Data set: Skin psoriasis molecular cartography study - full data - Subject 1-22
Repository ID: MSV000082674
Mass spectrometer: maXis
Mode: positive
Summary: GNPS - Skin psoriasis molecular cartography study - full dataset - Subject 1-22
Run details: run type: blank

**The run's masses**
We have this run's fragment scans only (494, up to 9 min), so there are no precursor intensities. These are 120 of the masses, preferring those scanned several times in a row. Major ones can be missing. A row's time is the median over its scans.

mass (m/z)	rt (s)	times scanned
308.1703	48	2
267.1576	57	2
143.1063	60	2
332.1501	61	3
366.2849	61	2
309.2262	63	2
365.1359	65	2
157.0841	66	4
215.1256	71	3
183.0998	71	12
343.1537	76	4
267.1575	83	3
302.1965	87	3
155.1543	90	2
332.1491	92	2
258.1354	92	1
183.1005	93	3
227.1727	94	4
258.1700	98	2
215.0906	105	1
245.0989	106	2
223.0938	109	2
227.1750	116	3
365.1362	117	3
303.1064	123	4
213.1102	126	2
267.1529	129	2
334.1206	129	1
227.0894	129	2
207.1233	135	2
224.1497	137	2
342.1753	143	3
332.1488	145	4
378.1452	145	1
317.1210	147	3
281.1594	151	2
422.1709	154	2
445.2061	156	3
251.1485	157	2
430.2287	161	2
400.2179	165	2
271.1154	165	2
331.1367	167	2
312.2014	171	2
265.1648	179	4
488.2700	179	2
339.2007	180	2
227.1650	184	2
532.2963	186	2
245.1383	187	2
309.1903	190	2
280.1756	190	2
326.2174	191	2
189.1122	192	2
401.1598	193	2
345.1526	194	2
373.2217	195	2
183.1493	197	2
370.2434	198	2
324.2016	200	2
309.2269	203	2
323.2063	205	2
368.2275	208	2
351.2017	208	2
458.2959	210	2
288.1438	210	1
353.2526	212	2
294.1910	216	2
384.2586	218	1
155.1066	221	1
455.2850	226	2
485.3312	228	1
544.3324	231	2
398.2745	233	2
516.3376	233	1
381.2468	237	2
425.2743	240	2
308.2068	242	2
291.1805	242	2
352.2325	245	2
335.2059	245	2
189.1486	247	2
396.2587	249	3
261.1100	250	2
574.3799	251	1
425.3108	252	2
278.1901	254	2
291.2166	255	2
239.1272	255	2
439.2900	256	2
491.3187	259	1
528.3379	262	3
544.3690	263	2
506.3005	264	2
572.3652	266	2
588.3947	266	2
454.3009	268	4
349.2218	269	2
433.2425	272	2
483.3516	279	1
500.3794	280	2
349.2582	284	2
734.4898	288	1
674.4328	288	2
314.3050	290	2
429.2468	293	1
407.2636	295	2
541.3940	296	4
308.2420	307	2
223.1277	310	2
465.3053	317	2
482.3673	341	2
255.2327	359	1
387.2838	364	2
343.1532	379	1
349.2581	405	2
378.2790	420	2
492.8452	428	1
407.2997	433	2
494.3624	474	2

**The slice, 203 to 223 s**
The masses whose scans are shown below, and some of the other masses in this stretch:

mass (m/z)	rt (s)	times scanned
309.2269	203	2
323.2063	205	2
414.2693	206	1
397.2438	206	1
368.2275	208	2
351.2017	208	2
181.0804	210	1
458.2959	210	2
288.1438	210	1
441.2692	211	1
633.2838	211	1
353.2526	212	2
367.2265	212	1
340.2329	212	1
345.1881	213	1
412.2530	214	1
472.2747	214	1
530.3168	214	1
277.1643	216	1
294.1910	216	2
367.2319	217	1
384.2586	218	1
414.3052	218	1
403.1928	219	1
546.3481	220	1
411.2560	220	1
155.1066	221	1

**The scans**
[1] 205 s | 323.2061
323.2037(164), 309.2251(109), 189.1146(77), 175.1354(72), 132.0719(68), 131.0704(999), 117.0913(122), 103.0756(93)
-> Best ion formula, uncertain: C15H31O7+. Another ion of the same compound would help confirm this. (p = 0.75).
Assigned peaks: 103.0756 = C5H11O2+; 117.0913 = C6H13O2+; 131.0704 = C6H11O3+; 323.2037 = C15H31O7+ (precursor)

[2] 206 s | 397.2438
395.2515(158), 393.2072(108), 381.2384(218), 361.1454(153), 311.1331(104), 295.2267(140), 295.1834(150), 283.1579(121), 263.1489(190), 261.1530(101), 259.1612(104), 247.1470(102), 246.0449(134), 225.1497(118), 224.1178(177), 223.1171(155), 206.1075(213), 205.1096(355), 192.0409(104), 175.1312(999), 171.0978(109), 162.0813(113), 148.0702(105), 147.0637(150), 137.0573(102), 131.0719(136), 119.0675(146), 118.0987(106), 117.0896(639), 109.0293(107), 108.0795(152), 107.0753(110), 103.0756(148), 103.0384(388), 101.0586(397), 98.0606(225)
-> Best ion formula, uncertain: C18H37O9+. This scan alone may not settle the call.

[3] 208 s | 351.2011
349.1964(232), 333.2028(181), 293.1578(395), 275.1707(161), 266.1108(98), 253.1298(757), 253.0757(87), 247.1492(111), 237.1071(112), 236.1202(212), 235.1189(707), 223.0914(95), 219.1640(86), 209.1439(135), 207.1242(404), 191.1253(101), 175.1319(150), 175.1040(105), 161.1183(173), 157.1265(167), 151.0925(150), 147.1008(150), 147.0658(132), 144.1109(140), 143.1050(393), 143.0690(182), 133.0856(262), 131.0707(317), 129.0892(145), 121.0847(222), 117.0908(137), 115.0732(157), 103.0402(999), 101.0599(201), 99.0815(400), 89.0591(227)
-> The ion is C16H31O8+. Another ion of the same compound would help confirm this. (p = 0.90).
Assigned peaks: 89.0591 = C4H9O2+; 99.0815 = C6H11O+; 101.0599 = C5H9O2+; 117.0908 = C6H13O2+; 121.0847 = C5H13O3+; 131.0707 = C6H11O3+; 133.0856 = C6H13O3+; 143.0690 = C7H11O3+; 147.0658 = C6H11O4+; 147.1008 = C7H15O3+; 235.1189 = C10H19O6+; 253.1298 = C10H21O7+; 293.1578 = C13H25O7+

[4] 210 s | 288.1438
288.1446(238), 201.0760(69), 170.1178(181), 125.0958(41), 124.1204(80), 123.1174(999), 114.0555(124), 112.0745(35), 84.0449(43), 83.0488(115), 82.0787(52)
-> Best ion formula, uncertain: C13H22NO6+. (p = 0.53).
Assigned peaks: 83.0488 = C5H7O+; 84.0449 = C4H6NO+; 114.0555 = C5H8NO2+; 123.1174 = C9H15+; 125.0958 = C8H13O+; 170.1178 = C9H16NO2+; 201.0760 = C9H13O5+; 288.1446 = C13H22NO6+ (precursor)

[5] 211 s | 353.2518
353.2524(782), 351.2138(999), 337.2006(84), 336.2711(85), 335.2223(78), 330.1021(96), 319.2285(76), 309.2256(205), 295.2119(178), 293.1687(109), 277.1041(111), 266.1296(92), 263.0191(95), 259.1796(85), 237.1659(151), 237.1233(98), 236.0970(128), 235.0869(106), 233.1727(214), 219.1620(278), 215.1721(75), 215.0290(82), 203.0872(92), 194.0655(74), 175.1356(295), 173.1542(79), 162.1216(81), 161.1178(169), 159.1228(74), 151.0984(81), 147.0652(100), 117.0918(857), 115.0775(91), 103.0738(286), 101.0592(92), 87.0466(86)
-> Best ion formula, uncertain: C17H37O7+. This scan alone may not settle the call.

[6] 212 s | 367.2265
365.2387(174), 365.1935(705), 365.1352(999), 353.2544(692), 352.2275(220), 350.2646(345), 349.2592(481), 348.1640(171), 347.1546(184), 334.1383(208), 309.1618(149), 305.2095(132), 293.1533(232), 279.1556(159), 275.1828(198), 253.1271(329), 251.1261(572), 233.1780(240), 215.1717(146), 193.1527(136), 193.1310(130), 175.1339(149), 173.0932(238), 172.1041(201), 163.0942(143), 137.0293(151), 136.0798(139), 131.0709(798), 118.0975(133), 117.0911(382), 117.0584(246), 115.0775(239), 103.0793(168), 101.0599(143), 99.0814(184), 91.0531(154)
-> Fragments with one fitting formula: 131.0709 C6H11O3+, 118.0975 C4H12N3O+, 99.0814 C6H11O+.

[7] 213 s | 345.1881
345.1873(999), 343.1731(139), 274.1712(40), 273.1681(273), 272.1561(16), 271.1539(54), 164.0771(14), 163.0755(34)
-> [M+Na]+ of C15H30O7; a weak lead is CCCCOCCOCCOCCOCCOCCC(=O)O or something close to it. (p = 0.51).
Assigned peaks: 163.0755 = C10H11O2+; 271.1539 = C14H23O5+; 345.1873 = C15H30NaO7+ (precursor)
Structure candidates for C15H30O7 [M+Na]+, most likely first: CCCCOCCOCCOCCOCCOCCC(=O)O, p=0.41; not listed, p=0.59

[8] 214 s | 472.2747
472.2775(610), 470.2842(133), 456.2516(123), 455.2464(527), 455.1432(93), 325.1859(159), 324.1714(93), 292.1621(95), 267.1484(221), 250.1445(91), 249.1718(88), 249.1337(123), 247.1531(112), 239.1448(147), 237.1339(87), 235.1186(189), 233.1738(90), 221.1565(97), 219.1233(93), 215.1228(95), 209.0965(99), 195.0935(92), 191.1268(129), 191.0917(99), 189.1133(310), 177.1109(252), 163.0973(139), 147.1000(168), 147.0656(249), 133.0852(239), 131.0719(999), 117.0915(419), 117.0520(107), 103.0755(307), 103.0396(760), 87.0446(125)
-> Best ion formula, uncertain: C21H38N5O7+. This spectrum alone may not be enough to confirm it. (p = 0.59).
Assigned peaks: 87.0446 = C4H7O2+; 103.0396 = C4H7O3+; 103.0755 = C5H11O2+; 117.0915 = C6H13O2+; 131.0719 = C9H9N+•; 133.0852 = C6H13O3+; 191.1268 = C9H19O4+; 209.0965 = C15H13O+; 233.1738 = C12H25O4+; 247.1531 = C12H23O5+; 249.1718 = C13H21N4O+; 250.1445 = C14H20NO3+; 292.1621 = C10H22N5O5+; 324.1714 = C19H22N3O2+; 325.1859 = C15H25N4O4+; 455.2464 = C21H35N4O7+; 472.2775 = C21H38N5O7+ (precursor)

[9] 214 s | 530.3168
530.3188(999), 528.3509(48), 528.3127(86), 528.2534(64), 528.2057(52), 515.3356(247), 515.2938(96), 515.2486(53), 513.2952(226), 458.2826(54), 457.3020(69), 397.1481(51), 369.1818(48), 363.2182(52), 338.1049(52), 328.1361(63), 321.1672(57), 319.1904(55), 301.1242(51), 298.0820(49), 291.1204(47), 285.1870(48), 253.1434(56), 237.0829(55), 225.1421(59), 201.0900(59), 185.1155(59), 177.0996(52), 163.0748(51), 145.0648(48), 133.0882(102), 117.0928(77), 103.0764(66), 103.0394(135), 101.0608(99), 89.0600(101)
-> Fragments with one fitting formula: 103.0764 C5H11O2+, 103.0394 C4H7O3+, 101.0608 C5H9O2+, 89.0600 C4H9O2+.

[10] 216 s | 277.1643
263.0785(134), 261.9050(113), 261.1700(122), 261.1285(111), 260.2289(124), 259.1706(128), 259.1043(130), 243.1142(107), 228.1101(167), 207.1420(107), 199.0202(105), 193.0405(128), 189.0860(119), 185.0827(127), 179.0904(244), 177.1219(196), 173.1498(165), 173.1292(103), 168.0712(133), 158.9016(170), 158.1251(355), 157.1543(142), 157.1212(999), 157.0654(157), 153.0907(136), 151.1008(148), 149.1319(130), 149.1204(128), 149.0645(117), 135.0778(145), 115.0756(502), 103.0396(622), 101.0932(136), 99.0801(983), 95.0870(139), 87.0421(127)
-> Best ion formula, uncertain: C13H25O6+.

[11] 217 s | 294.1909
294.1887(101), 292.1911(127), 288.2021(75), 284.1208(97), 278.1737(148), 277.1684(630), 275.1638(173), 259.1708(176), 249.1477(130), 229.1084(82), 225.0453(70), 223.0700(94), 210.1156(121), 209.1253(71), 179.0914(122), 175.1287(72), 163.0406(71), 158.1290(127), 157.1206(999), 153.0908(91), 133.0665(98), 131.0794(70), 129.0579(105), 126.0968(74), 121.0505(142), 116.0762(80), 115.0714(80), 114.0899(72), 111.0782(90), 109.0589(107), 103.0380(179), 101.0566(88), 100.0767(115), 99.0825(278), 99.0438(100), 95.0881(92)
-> The ion is C13H28NO6+. This scan alone may not settle the call.

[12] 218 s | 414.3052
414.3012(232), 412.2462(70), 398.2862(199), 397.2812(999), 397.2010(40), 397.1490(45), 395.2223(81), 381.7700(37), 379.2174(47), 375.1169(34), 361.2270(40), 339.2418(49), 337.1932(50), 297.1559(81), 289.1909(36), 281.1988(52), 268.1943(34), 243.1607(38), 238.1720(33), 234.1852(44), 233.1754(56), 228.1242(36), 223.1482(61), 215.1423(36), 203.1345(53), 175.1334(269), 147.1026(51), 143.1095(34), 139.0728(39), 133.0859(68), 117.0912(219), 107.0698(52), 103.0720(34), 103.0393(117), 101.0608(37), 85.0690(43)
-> Fragments with one fitting formula: 107.0698 C4H11O3+, 103.0393 C4H7O3+.

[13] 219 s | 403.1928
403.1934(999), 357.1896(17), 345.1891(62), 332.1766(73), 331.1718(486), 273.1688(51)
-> Ion C17H32NaO9+, likely [M+Na]+ of C17H32O9; structure open. (p = 0.81).
Assigned peaks: 331.1718 = C14H28NaO7+; 403.1934 = C17H32NaO9+ (precursor)
Structure candidates for C17H32O9 [M+Na]+, most likely first: C=CCOCCOCCOCCOCCOCCOCCOCC(=O)O, p=0.21; C=COCCOCCOCCOCCOCCOCCOCCC(=O)O, p=0.13; C=CC(=O)OCCOCCOCCOCCOCCOCCOCCO, p=0.04; not listed, p=0.62

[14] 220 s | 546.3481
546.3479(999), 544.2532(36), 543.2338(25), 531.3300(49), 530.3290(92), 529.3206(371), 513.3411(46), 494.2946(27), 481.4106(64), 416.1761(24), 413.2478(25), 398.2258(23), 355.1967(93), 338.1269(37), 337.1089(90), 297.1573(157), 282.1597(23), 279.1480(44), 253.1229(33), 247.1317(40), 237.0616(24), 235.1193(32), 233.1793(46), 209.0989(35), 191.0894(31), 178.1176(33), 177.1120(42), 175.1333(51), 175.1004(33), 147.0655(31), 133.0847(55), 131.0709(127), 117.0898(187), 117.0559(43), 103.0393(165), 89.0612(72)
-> Neutral losses: NH3 to 529.3206. Fragments with one fitting formula: 131.0709 C6H11O3+, 103.0393 C4H7O3+.

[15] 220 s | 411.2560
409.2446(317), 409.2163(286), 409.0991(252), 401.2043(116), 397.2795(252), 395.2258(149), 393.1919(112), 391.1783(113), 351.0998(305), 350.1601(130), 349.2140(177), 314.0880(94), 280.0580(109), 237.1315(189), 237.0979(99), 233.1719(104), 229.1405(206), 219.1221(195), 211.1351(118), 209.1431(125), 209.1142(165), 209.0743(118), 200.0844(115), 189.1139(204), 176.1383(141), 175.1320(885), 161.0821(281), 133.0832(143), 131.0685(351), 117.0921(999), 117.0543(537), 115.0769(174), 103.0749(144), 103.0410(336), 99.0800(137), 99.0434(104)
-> Fragments with one fitting formula: 117.0921 C6H13O2+, 117.0543 C5H9O3+.

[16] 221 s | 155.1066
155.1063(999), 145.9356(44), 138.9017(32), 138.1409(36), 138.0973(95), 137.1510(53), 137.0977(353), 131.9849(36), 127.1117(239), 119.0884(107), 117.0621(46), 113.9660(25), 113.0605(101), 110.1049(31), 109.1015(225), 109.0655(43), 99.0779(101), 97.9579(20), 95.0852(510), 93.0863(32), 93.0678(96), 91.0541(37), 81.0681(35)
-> Ion C9H15O2+, likely [M+H]+ of C9H14O2; structure open. This scan alone may not settle the call. (p = 0.86).
Assigned peaks: 91.0541 = C7H7+; 95.0852 = C7H11+; 109.0655 = C7H9O+; 109.1015 = C8H13+; 113.0605 = C6H9O2+; 127.1117 = C8H15O+; 155.1063 = C9H15O2+ (precursor)
Structure candidates for C9H14O2 [M+H]+, most likely first: 5-pent-1-enyloxolan-2-one, CCCC=CC1CCC(=O)O1, p=0.13; 5-(3-methylbut-1-enyl)oxolan-2-one, CC(C)C=CC1CCC(=O)O1, p=0.04; not listed, p=0.83

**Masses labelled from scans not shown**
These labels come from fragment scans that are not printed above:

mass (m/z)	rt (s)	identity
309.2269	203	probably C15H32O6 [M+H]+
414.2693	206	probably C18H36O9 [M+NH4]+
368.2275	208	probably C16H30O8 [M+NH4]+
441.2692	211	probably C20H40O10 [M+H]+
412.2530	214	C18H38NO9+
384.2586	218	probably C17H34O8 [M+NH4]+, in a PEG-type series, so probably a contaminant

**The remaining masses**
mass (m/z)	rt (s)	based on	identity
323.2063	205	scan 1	tentatively C15H31O7+
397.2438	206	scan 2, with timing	probably [M+H]+ of the molecule that gives 414.2693 (C18H36O9)
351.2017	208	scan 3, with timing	probably [M+H]+ of the molecule that gives 368.2275 (C16H30O8)
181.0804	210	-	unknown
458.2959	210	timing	probably [M+NH4]+ of the molecule that gives 441.2692 (C20H40O10)
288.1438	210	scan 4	tentatively C13H22NO6+
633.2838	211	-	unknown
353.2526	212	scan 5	tentatively C17H37O7+
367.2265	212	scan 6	unknown
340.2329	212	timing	probably [M+NH4]+ of the molecule that gives 345.1881 (tentatively CCCCOCCOCCOCCOCCOCCC(=O)O or an isomer), usually a lab contaminant
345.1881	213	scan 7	tentatively CCCCOCCOCCOCCOCCOCCC(=O)O or an isomer, C15H30O7 [M+Na]+, usually a lab contaminant
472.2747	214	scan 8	tentatively C21H38N5O7+
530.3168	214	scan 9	unknown
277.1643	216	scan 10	tentatively C13H25O6+
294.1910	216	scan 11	probably C13H28NO6+
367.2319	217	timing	probably [M+H]+ of the molecule that gives 384.2586 (C17H34O8), in a PEG-type series, so probably a contaminant
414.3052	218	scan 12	unknown
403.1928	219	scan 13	probably C17H32O9 [M+Na]+
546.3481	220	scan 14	unknown
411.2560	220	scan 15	unknown
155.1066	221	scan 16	probably C9H14O2 [M+H]+

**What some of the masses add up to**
- At 206 s, 2 masses probably come from one molecule, C18H36O9: 414.2693 [M+NH4]+ and 397.2438 [M+H]+.
- At 208 s, 2 masses probably come from one molecule, C16H30O8: 368.2275 [M+NH4]+ and 351.2017 [M+H]+.
- At 211 s, 2 masses probably come from one molecule, C20H40O10: 441.2692 [M+H]+ and 458.2959 [M+NH4]+.
- At 213 s, 2 masses probably come from one molecule, tentatively CCCCOCCOCCOCCOCCOCCC(=O)O or an isomer (C15H30O7), usually a lab contaminant: 345.1881 [M+Na]+ and 340.2329 [M+NH4]+.
- At 218 s, 2 masses probably come from one molecule, C17H34O8, in a PEG-type series, so probably a contaminant: 384.2586 [M+NH4]+ and 367.2319 [M+H]+.